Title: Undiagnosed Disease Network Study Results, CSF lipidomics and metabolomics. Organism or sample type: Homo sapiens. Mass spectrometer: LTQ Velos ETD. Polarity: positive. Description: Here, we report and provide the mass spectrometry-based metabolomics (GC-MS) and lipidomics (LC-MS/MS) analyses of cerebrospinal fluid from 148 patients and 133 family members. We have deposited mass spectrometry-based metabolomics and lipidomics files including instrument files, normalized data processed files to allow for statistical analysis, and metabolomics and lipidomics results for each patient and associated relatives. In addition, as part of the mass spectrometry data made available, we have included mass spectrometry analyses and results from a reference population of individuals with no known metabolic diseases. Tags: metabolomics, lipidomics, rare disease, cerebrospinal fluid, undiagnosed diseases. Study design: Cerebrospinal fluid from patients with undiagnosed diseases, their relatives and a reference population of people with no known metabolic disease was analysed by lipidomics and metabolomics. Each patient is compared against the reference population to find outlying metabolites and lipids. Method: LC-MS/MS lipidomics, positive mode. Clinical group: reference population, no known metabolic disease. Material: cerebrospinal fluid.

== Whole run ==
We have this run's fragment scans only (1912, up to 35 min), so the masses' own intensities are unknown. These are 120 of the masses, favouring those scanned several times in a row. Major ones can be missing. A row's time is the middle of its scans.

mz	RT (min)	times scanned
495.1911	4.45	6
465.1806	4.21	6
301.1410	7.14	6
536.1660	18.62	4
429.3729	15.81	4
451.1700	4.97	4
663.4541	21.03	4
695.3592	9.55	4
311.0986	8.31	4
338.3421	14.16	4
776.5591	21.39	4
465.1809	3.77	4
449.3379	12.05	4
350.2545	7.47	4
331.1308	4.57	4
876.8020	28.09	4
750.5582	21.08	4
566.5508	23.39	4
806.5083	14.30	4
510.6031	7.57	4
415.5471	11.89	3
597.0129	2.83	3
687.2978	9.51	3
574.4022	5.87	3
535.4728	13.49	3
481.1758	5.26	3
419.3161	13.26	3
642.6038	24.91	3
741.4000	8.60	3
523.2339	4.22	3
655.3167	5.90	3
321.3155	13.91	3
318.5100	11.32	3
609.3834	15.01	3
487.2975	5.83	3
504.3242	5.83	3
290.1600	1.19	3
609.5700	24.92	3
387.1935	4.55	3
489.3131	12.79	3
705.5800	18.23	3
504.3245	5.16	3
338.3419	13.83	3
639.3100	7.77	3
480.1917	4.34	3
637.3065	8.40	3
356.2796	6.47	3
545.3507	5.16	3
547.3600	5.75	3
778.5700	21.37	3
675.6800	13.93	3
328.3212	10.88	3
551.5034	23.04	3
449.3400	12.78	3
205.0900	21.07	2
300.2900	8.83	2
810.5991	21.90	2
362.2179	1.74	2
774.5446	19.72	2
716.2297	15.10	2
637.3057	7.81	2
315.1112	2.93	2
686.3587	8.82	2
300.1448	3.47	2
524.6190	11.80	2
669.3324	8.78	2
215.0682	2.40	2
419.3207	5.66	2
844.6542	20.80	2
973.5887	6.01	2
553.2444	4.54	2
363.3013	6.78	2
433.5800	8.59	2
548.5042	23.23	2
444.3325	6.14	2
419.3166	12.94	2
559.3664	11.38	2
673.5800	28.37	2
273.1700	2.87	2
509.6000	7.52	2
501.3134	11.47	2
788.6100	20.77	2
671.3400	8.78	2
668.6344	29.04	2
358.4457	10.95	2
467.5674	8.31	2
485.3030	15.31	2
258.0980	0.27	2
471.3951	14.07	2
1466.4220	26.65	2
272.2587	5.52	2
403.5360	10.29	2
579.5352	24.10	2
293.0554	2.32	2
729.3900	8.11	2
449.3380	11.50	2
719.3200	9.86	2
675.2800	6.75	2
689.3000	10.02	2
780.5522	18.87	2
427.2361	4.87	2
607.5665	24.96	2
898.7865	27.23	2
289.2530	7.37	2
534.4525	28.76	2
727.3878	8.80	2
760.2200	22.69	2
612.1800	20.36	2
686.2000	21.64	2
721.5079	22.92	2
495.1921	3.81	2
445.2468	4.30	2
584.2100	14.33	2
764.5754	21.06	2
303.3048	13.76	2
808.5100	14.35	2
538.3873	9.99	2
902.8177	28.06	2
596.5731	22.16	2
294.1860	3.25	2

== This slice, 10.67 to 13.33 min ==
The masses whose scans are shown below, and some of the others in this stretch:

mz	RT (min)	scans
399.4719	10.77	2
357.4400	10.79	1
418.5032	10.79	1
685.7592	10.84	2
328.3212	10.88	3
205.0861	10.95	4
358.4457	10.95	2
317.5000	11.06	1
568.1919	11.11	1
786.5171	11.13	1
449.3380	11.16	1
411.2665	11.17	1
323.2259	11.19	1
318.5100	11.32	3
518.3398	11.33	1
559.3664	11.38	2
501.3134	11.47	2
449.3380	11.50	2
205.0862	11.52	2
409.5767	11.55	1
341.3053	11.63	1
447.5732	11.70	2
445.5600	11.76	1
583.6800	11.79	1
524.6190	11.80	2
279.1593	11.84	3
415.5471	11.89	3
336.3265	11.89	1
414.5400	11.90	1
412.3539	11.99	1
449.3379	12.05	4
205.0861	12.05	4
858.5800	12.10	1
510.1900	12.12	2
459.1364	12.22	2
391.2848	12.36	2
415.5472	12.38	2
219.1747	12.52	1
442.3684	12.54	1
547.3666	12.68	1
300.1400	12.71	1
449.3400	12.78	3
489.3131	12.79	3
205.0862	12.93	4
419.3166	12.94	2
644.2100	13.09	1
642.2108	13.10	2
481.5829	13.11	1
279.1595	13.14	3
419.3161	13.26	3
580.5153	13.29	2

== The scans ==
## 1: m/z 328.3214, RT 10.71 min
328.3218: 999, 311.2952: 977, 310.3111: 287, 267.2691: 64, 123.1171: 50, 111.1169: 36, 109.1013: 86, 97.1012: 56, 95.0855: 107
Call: [M+H]+ of C20H41NO2; probably NAE 18:0, CCCCCCCCCCCCCCCCCC(=O)NCCO or a near isomer. Class: Organonitrogen compounds.
Fragment ions:
m/z 95.0855 C7H11+
m/z 97.1012 C7H13+
m/z 109.1013 C8H13+
m/z 123.1171 C9H15+
m/z 267.2691 C18H35O+ loss of C2H7NO
m/z 310.3111 C20H40NO+ loss of H2O
m/z 311.2952 C20H39O2+ loss of NH3
m/z 328.3218 precursor

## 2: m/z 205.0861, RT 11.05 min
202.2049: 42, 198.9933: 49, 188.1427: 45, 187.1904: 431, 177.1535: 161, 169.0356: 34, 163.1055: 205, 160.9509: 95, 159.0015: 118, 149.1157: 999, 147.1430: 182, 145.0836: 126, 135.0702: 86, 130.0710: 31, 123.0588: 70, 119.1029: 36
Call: Ion formula C12H13O3+; adduct and structure open. This scan alone may not settle the call. Much of the strong signal is not assigned to this ion.

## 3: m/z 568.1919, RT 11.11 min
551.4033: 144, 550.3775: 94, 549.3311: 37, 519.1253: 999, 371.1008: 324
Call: Likely siloxane background ion. This scan alone may not settle the call.

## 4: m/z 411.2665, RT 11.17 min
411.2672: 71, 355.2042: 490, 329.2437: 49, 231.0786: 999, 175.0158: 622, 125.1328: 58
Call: Best ion formula, uncertain: C23H40O4P+.
Structure candidates for C23H39O4P [M+H]+, most likely first:
CCCCOP(=O)(OCCCC)Oc1ccc(C2CCC(CCC)CC2)cc1 (in silico) (16%)
not listed (84%)
Fragment ions:
m/z 125.1328 C9H17+
m/z 175.0158 C6H8O4P+
m/z 231.0786 C10H16O4P+
m/z 355.2042 C19H32O4P+ loss of C4H8
m/z 411.2672 precursor

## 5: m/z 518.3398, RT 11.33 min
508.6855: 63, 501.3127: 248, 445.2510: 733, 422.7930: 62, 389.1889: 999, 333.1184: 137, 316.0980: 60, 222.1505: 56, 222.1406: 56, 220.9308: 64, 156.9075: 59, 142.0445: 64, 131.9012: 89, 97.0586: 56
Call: Best ion formula, uncertain: C30H49NO4P+. Another ion of the same compound would help confirm this.
Fragment ions:
m/z 389.1889 C22H30O4P+
m/z 445.2510 C26H38O4P+ loss of C4H11N
m/z 501.3127 C30H46O4P+ loss of NH3

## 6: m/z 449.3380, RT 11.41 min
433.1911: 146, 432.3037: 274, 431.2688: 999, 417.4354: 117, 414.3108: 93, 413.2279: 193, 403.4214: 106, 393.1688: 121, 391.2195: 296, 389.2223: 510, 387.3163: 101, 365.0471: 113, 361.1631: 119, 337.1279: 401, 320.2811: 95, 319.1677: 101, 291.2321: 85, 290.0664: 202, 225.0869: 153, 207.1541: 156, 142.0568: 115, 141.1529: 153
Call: Best ion formula, uncertain: C26H45N2O4+. This scan alone may not settle the call. Much of the strong signal is not assigned to this ion.

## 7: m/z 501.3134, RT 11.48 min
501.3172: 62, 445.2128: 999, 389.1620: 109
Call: Best ion formula, uncertain: C30H46O4P+. This scan alone may not settle the call. Much of the strong signal is not assigned to this ion.

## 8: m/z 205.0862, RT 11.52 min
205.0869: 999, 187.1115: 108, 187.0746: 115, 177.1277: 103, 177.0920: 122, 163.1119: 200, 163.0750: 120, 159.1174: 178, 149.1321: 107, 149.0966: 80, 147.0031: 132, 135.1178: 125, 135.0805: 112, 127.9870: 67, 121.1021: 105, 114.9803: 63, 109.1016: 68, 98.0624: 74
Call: Best ion formula, uncertain: C12H13O3+. This scan alone may not settle the call.

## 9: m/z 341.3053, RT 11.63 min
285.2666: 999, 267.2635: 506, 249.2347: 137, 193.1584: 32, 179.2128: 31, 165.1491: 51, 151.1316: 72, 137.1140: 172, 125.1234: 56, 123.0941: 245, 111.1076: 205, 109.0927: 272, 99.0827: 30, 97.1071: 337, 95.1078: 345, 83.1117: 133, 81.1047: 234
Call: Best ion formula, uncertain: C21H41O3+. This scan alone may not settle the call.

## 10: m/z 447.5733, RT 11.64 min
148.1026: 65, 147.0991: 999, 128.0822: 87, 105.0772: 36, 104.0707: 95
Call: Small ions: 128.0822 C5H10N3O+, 104.0707 C4H10NO2+. Formula: undetermined. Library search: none.

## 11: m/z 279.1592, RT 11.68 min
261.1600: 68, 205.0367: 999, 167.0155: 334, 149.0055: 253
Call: Ion formula C16H23O4+; adduct and structure open. This scan alone may not settle the call. Much of the strong signal is not assigned to this ion.

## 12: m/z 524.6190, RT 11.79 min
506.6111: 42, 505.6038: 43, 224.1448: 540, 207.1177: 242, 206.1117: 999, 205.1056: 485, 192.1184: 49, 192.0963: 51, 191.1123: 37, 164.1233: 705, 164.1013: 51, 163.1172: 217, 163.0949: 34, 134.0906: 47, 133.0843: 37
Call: Likely inorganic or metal-containing ion. This scan alone may not settle the call.

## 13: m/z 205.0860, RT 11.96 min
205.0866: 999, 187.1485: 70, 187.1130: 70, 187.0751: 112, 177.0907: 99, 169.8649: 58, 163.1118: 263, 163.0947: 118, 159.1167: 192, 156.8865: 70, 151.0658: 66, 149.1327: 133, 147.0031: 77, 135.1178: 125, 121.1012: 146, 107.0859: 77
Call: Ion formula C12H13O3+; adduct and structure open. This scan alone may not settle the call.

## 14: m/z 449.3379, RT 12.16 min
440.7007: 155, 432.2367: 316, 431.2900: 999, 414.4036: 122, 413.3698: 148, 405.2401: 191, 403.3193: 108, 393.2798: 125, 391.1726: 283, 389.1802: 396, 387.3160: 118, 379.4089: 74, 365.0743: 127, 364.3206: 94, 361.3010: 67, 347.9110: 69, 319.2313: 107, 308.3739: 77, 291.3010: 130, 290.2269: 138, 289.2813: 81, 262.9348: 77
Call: Best ion formula, uncertain: C26H45N2O4+. This scan alone may not settle the call. Much of the strong signal is not assigned to this ion.

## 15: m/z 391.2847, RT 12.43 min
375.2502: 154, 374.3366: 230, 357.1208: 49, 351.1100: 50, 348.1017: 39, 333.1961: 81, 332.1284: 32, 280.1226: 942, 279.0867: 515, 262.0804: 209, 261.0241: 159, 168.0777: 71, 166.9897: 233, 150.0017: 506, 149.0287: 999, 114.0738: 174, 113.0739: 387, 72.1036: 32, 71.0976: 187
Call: Best ion formula, uncertain: C24H39O4+. This scan alone may not settle the call. Much of the strong signal is not assigned to this ion.

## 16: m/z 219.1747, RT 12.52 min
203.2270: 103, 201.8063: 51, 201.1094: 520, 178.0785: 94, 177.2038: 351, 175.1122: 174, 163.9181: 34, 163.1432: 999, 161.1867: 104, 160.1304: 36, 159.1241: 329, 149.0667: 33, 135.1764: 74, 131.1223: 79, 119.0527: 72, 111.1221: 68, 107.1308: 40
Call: Best ion formula, uncertain: C15H23O+. This scan alone may not settle the call. Much of the strong signal is not assigned to this ion.

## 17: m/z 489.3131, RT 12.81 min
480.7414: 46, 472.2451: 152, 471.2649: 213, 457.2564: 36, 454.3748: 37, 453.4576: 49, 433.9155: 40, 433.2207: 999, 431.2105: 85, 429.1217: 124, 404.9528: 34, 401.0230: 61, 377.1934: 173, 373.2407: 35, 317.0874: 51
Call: Ion formula C29H46O4P+; adduct and structure open. This scan alone may not settle the call. Much of the strong signal is not assigned to this ion.

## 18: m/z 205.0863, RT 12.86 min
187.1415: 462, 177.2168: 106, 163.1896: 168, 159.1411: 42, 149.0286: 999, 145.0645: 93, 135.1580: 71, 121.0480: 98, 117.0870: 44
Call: Ion formula C12H13O3+; adduct and structure open. This scan alone may not settle the call. Much of the strong signal is not assigned to this ion.

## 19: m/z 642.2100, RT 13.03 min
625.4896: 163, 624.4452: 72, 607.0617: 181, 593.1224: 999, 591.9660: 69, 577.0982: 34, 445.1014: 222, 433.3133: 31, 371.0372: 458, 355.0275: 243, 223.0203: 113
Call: Likely siloxane background ion. This scan alone may not settle the call.

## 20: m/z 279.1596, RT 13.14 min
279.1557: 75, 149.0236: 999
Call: Ion C16H23O4+, likely [M+H]+ of C16H22O4; structure open. Class: Benzene and substituted derivatives.
Structure candidates for C16H22O4 [M+H]+, most likely first:
Dibutyl phthalate, CCCCOC(=O)c1ccccc1C(=O)OCCCC (35%)
Octyl hydrogen phthalate, CCCCCCCCOC(=O)c1ccccc1C(=O)O (5%)
Diisobutyl phthalate, CC(C)COC(=O)c1ccccc1C(=O)OCC(C)C (5%)
not listed (55%)
Fragment ions:
m/z 149.0236 C8H5O3+

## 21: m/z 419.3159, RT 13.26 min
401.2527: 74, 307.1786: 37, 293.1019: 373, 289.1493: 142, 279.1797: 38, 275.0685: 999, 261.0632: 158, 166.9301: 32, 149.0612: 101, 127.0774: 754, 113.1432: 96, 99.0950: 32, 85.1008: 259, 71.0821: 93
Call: Best ion formula, uncertain: C26H43O4+. Much of the strong signal is not assigned to this ion.

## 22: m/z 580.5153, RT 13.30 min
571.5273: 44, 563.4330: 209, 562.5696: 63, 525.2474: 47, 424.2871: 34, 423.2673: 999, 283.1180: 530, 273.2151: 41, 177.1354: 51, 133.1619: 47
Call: Best ion formula, uncertain: C32H70NO7+. This scan alone may not settle the call. Much of the strong signal is not assigned to this ion.

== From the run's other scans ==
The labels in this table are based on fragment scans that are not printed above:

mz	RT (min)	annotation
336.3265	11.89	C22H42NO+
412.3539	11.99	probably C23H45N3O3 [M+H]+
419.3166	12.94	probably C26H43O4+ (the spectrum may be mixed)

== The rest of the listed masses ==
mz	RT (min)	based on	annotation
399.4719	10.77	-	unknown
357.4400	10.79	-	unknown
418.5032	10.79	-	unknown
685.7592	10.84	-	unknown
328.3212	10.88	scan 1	likely NAE 18:0 or an isomer, C20H41NO2 [M+H]+
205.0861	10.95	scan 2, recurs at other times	probably C12H13O3+ (the spectrum may be mixed) (perhaps background, or a peak's tail)
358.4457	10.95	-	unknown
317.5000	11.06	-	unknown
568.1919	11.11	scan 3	probably a siloxane background ion
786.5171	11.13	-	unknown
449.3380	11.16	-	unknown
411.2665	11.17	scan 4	tentatively C23H40O4P+
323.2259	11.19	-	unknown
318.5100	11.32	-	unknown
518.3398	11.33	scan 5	tentatively C30H49NO4P+
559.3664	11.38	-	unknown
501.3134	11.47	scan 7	tentatively C30H46O4P+ (the spectrum may be mixed)
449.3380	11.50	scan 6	tentatively C26H45N2O4+ (the spectrum may be mixed)
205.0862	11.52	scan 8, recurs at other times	tentatively C12H13O3+ (perhaps background, or a peak's tail)
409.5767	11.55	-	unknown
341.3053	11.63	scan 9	tentatively C21H41O3+
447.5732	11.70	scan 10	unknown
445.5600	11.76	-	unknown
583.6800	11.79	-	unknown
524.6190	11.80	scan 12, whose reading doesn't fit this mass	unknown
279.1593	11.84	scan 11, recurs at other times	probably C16H23O4+ (the spectrum may be mixed) (perhaps background, or a peak's tail)
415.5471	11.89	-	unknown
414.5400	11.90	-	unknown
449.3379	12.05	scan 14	tentatively C26H45N2O4+ (the spectrum may be mixed)
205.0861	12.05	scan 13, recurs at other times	probably C12H13O3+ (perhaps background, or a peak's tail)
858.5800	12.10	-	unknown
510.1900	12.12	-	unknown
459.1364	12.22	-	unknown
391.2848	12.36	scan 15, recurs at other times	tentatively C24H39O4+ (the spectrum may be mixed) (perhaps background, or a peak's tail)
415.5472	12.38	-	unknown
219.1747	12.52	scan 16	tentatively C15H23O+ (the spectrum may be mixed)
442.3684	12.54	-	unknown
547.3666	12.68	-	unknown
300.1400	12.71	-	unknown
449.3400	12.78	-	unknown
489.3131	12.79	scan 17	probably C29H46O4P+ (the spectrum may be mixed)
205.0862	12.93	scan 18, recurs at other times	probably C12H13O3+ (the spectrum may be mixed) (perhaps background, or a peak's tail)
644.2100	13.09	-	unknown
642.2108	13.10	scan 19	probably a siloxane background ion
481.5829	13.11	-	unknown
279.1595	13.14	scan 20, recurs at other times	probably C16H22O4 [M+H]+ (perhaps background, or a peak's tail)
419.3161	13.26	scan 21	tentatively C26H43O4+ (the spectrum may be mixed)
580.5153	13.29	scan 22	tentatively C32H70NO7+ (the spectrum may be mixed)